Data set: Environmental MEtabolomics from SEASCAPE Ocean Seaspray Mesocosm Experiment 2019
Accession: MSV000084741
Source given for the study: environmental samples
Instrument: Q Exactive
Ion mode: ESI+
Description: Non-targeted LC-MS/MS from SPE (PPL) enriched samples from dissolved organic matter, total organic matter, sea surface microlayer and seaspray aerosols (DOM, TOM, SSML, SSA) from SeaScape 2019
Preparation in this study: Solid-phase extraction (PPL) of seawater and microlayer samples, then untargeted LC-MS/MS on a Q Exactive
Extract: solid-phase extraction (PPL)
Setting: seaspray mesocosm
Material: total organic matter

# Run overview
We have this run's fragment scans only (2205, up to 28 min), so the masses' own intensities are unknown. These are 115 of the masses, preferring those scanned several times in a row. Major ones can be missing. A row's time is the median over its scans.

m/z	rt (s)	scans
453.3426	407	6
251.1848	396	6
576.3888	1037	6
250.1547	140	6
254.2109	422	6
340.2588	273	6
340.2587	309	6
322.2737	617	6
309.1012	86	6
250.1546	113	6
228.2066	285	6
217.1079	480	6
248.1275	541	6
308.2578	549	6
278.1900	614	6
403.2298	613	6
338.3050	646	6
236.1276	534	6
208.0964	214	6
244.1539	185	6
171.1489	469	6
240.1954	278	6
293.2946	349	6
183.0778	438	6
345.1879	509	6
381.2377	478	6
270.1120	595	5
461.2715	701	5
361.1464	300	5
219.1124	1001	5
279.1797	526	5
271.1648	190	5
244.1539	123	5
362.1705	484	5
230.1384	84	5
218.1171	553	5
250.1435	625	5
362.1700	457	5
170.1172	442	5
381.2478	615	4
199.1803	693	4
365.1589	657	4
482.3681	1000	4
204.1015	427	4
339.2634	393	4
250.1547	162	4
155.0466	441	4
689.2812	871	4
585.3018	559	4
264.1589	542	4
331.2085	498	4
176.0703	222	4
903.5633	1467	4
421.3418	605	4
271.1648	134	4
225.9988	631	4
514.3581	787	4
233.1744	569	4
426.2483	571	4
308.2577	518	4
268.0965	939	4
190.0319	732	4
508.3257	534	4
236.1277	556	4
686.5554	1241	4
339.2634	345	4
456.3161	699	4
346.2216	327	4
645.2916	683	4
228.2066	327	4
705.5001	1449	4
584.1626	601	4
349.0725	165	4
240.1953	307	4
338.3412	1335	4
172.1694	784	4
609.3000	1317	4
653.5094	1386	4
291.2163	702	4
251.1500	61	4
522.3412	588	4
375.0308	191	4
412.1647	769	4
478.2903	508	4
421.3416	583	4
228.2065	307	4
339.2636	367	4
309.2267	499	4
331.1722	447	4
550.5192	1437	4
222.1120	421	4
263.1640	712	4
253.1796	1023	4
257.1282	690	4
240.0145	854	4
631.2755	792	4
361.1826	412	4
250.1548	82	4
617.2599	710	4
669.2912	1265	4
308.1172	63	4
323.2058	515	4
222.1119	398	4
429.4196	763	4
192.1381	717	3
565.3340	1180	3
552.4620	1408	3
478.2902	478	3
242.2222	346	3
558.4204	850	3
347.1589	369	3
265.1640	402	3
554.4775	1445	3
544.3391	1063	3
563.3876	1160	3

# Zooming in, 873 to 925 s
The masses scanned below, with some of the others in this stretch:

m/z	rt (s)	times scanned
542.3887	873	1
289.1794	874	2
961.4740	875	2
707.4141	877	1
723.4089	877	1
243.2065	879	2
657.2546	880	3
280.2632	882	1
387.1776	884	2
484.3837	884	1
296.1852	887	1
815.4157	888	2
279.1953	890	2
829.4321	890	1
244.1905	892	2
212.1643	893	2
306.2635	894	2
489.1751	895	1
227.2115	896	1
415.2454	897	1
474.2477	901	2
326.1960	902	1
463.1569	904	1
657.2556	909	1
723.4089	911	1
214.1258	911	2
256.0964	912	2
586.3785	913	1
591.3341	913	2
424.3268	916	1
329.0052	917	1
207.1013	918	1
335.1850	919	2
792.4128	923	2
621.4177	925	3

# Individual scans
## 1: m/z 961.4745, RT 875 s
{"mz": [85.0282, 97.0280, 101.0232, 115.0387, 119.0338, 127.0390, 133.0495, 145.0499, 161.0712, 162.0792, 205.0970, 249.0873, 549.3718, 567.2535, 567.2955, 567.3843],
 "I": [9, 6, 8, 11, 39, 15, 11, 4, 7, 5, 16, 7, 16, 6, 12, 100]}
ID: Fragments with one fitting formula: 133.0495 C5H9O4+, 127.0390 C6H7O3+, 119.0338 C4H7O4+, 115.0387 C5H7O3+, 101.0232 C4H5O3+, 97.0280 C5H5O2+, 85.0282 C4H5O2+. No confident formula. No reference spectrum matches.

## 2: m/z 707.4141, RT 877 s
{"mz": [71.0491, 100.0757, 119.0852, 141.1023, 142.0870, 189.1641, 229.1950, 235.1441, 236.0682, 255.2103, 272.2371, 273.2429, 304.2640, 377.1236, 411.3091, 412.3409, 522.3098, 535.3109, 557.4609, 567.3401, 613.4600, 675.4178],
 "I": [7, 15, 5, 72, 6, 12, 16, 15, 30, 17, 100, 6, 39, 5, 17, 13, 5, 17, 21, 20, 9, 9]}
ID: Fragments with one fitting formula: 141.1023 C7H13N2O+, 100.0757 C5H10NO+, 71.0491 C4H7O+. No confident formula. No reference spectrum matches.

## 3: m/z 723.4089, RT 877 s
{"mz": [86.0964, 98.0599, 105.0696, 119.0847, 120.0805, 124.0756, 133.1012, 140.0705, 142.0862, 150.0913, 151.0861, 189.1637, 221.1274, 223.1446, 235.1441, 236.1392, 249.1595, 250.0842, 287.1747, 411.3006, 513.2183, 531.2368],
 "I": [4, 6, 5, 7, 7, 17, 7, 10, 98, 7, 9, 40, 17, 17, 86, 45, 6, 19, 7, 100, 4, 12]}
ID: Fragments with one fitting formula: 151.0861 C8H11N2O+, 150.0913 C9H12NO+, 142.0862 C7H12NO2+, 140.0705 C7H10NO2+, 133.1012 C10H13+, 124.0756 C7H10NO+, 120.0805 C8H10N+, 105.0696 C8H9+, 98.0599 C5H8NO+. No confident formula. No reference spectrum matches.

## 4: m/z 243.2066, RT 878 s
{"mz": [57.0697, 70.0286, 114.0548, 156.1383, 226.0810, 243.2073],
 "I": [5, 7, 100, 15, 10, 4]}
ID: Tentatively N,N-dibutylmorpholine-4-carboxamide, CCCCN(CCCC)C(=O)N1CCOCC1 (C13H26N2O2, [M+H]+). Class: Oxazinanes.
Possible structures for C13H26N2O2 [M+H]+ (probability):
N,N-dibutylmorpholine-4-carboxamide, CCCCN(CCCC)C(=O)N1CCOCC1: 52%
something else: 48%
Peak formulas, by exact mass:
57.0697 = C4H9+
70.0286 = C3H4NO+
114.0548 = C5H8NO2+
156.1383 = C9H18NO+ (loss of C4H9NO)
243.2073 = precursor

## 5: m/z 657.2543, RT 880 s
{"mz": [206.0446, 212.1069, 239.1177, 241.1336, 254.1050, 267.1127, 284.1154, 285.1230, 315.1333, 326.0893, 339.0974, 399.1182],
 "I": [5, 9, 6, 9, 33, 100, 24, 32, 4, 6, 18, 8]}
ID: Tentative composition C35H37N4O9+. Class: Tetrapyrroles and derivatives.
Peak formulas, by exact mass:
206.0446 = C10H8NO4+
212.1069 = C14H14NO+
239.1177 = C15H15N2O+
241.1336 = C15H17N2O+
254.1050 = C15H14N2O2+•
267.1127 = C16H15N2O2+
284.1154 = C16H16N2O3+•
285.1230 = C16H17N2O3+
315.1333 = C17H19N2O4+
339.0974 = C18H15N2O5+
399.1182 = C20H19N2O7+

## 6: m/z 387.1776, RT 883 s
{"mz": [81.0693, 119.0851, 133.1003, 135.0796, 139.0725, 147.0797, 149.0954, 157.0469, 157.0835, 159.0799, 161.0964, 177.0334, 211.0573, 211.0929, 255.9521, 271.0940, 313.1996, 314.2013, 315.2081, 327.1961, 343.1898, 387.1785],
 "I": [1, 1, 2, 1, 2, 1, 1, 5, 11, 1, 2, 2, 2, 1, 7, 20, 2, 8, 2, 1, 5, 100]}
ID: Tentative composition C20H28NaO6+.
Peak formulas, by exact mass:
81.0693 = C6H9+
119.0851 = C9H11+
133.1003 = C10H13+
135.0796 = C9H11O+
139.0725 = C6H12NaO2+
147.0797 = C10H11O+
149.0954 = C10H13O+
157.0469 = C5H10NaO4+
157.0835 = C6H14NaO3+
159.0799 = C11H11O+
161.0964 = C11H13O+
211.0573 = C8H12NaO5+
211.0929 = C9H16NaO4+
271.0940 = C14H16NaO4+
387.1785 = precursor

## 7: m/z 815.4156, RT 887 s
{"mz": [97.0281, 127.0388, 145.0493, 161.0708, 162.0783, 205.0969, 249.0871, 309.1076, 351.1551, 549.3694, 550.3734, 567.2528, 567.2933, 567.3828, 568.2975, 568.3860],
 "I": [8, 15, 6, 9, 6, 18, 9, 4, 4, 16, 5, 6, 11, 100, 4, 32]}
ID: Fragments with one fitting formula: 145.0493 C6H9O4+, 127.0388 C6H7O3+, 97.0281 C5H5O2+. No confident formula. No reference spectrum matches.

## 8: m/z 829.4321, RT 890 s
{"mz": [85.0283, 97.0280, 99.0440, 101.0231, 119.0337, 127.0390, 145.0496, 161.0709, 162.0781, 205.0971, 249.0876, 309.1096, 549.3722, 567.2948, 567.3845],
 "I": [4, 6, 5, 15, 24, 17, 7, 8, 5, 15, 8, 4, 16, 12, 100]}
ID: Fragments with one fitting formula: 145.0496 C6H9O4+, 127.0390 C6H7O3+, 119.0337 C4H7O4+, 101.0231 C4H5O3+, 97.0280 C5H5O2+. No confident formula. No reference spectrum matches.

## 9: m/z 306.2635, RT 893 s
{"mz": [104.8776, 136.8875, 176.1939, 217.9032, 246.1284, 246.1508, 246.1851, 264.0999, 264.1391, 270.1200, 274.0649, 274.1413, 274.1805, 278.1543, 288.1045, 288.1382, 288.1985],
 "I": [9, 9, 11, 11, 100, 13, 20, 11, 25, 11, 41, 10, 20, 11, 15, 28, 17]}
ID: Tentative composition C16H36NO4+. This scan alone may not settle the call.

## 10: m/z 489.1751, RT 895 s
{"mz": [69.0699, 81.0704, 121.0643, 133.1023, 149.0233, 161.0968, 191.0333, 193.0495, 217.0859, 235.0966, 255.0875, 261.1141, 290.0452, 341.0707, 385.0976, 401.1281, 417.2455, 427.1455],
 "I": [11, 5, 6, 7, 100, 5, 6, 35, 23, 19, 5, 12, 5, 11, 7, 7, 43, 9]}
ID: Likely formula C25H28O10 ([M+H]+, ion C25H29O10+). This scan alone may not settle the call.
Peak formulas, by exact mass:
69.0699 = C5H9+
81.0704 = C6H9+
121.0643 = C8H9O+
149.0233 = C8H5O3+
161.0968 = C11H13O+
191.0333 = C10H7O4+
193.0495 = C10H9O4+
217.0859 = C13H13O3+
235.0966 = C13H15O4+

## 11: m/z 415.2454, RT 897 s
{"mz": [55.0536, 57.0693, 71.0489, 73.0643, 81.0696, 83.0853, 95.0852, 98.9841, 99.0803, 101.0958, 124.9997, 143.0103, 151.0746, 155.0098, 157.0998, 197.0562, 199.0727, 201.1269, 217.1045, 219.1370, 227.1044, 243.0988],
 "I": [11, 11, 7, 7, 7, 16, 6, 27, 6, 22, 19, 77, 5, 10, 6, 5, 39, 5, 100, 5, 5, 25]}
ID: Composition C18H40O8P+; not identified further. Class: Organic phosphoric acids and derivatives.
Peak formulas, by exact mass:
55.0536 = C4H7+
57.0693 = C4H9+
71.0489 = C4H7O+
73.0643 = C4H9O+
81.0696 = C6H9+
83.0853 = C6H11+
95.0852 = C7H11+
98.9841 = H4O4P+
99.0803 = C6H11O+
101.0958 = C6H13O+
124.9997 = C2H6O4P+
143.0103 = C2H8O5P+
151.0746 = C9H11O2+
155.0098 = C3H8O5P+
197.0562 = C6H14O5P+
199.0727 = C6H16O5P+
201.1269 = C14H17O+
219.1370 = C14H19O2+
227.1044 = C8H20O5P+
243.0988 = C8H20O6P+

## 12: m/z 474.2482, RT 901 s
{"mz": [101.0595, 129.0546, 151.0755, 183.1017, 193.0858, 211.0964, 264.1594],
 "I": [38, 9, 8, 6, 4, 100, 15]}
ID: Formula only (level 4): ion C26H36NO7+; adduct uncertain.
Peak formulas, by exact mass:
101.0595 = C5H9O2+
129.0546 = C6H9O3+
151.0755 = C9H11O2+
183.1017 = C10H15O3+
193.0858 = C11H13O3+
211.0964 = C11H15O4+
264.1594 = C15H22NO3+

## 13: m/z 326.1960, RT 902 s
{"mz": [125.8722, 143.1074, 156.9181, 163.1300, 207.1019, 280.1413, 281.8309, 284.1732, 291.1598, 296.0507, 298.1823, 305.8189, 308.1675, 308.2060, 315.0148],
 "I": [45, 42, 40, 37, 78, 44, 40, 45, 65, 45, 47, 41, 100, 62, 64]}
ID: Tentative composition C17H28NO5+. This scan alone may not settle the call.

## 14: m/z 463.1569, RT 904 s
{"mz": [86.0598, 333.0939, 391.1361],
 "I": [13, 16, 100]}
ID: Fragments with one fitting formula: 86.0598 C4H8NO+. No confident formula. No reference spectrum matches.

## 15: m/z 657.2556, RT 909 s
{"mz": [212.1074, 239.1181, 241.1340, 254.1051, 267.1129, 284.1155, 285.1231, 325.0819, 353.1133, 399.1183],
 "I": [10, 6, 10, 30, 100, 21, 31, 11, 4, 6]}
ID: Tentative composition C35H37N4O9+. Class: Tetrapyrroles and derivatives.
Peak formulas, by exact mass:
212.1074 = C14H14NO+
239.1181 = C15H15N2O+
241.1340 = C15H17N2O+
254.1051 = C15H14N2O2+•
267.1129 = C16H15N2O2+
284.1155 = C16H16N2O3+•
285.1231 = C16H17N2O3+
325.0819 = C17H13N2O5+
353.1133 = C19H17N2O5+
399.1183 = C20H19N2O7+

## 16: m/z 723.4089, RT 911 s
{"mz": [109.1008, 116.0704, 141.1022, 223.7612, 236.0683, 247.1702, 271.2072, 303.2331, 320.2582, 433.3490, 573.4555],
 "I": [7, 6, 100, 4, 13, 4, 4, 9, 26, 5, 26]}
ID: Fragments with one fitting formula: 141.1022 C7H13N2O+, 116.0704 C5H10NO2+, 109.1008 C8H13+. No confident formula. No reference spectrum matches.

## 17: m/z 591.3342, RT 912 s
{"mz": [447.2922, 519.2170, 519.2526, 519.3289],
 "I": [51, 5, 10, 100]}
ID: Composition C27H52NaO12+; not identified further. This ion alone may not settle the call. Some main peaks are unassigned, so the spectrum may be mixed.

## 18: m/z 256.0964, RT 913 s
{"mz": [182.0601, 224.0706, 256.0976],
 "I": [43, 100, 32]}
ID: Likely formula C15H13NO3 ([M+H]+, ion C15H14NO3+).
Peak formulas, by exact mass:
182.0601 = C12H8NO+ (loss of C3H6O2)
224.0706 = C14H10NO2+ (loss of CH4O)
256.0976 = precursor

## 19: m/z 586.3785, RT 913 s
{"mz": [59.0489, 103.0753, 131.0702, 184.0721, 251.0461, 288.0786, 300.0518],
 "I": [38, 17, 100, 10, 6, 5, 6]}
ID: Likely formula C27H52O12 ([M+NH4]+, ion C27H56NO12+).
Peak formulas, by exact mass:
59.0489 = C3H7O+
103.0753 = C5H11O2+
131.0702 = C6H11O3+

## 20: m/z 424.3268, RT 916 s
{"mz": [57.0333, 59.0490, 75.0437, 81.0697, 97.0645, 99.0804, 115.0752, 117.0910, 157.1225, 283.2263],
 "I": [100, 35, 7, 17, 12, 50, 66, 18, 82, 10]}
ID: Tentatively C=CCOCC(C)OCC(C)OCC(C)OCC(C)OCC(C)OCC(C)O (C21H42O7, [M+NH4]+). Class: Organooxygen compounds.
Possible structures for C21H42O7 [M+NH4]+ (probability):
C=CCOCC(C)OCC(C)OCC(C)OCC(C)OCC(C)OCC(C)O: 62%
C=CCOC(C)COC(C)COC(C)COC(C)COC(C)COC(C)CO (in silico): 3%
something else: 35%
Peak formulas, by exact mass:
57.0333 = C3H5O+
59.0490 = C3H7O+
75.0437 = C3H7O2+
81.0697 = C6H9+
97.0645 = C6H9O+
99.0804 = C6H11O+
115.0752 = C6H11O2+
117.0910 = C6H13O2+
157.1225 = C9H17O2+

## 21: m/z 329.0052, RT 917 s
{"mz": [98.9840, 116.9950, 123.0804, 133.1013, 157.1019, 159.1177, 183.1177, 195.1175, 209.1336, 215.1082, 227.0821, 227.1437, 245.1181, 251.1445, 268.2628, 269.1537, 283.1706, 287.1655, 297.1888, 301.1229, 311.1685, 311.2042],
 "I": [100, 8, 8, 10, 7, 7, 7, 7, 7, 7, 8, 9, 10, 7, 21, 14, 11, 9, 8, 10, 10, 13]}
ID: Fragments with one fitting formula: 123.0804 C8H11O+. No confident formula. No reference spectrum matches.

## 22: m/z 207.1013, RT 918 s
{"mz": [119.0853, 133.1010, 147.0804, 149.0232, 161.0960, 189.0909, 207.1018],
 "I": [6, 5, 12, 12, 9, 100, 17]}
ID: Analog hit: 1-acetyl-2,4-dimethoxybenzene | COc1ccc(C(C)=O)c(OC)c1 | [M+H]+ | delta +26.0157 | +C2H2. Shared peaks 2, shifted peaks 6. That gives C12H14O3 ([M+H]+). Most simply C2H2 more (two carbons and a double bond), position undetermined. The scaffold is a hypothesis.
Peak formulas, by exact mass:
147.0804 = C10H11O+ (loss of C2H4O2)
161.0960 = C11H13O+ (loss of CH2O2)
189.0909 = C12H13O2+ (loss of H2O)
207.1018 = precursor

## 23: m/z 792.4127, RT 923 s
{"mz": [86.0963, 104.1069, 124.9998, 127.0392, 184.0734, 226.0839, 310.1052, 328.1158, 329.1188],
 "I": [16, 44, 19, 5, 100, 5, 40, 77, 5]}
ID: Fragments with one fitting formula: 104.1069 C5H14NO+, 86.0963 C5H12N+. No confident formula. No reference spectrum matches.

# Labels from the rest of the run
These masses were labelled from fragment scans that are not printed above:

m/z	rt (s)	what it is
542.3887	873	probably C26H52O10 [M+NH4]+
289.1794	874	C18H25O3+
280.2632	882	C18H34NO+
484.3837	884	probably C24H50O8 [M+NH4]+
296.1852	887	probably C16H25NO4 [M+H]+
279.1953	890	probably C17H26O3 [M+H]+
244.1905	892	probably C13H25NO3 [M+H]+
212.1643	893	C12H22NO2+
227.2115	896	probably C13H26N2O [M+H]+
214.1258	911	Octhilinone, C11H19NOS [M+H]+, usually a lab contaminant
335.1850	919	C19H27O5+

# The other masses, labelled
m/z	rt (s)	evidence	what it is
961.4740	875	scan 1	unassigned
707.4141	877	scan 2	unassigned
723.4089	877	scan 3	unassigned
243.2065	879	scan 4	tentatively N,N-dibutylmorpholine-4-carboxamide, C13H26N2O2 [M+H]+, usually a lab contaminant
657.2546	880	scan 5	tentatively C35H37N4O9+
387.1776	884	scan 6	tentatively C20H28NaO6+
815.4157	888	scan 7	unassigned
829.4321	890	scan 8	unassigned
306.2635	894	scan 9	tentatively C16H36NO4+
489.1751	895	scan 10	probably C25H28O10 [M+H]+
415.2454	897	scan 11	C18H40O8P+
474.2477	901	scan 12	C26H36NO7+
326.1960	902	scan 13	tentatively C17H28NO5+
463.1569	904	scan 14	unassigned
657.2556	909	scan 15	tentatively C35H37N4O9+
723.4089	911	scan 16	unassigned
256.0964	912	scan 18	probably C15H13NO3 [M+H]+
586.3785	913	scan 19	probably C27H52O12 [M+NH4]+
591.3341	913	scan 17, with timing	probably [M+Na]+ of the molecule that gives 586.3785 (C27H52O12)
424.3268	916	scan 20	tentatively C=CCOCC(C)OCC(C)OCC(C)OCC(C)OCC(C)OCC(C)O, C21H42O7 [M+NH4]+, usually a lab contaminant
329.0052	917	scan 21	unassigned
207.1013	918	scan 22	probably C12H14O3 [M+H]+
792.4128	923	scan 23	unassigned
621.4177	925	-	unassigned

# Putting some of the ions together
- At 913 s, 2 masses probably come from one molecule, C27H52O12: 586.3785 [M+NH4]+ and 591.3341 [M+Na]+.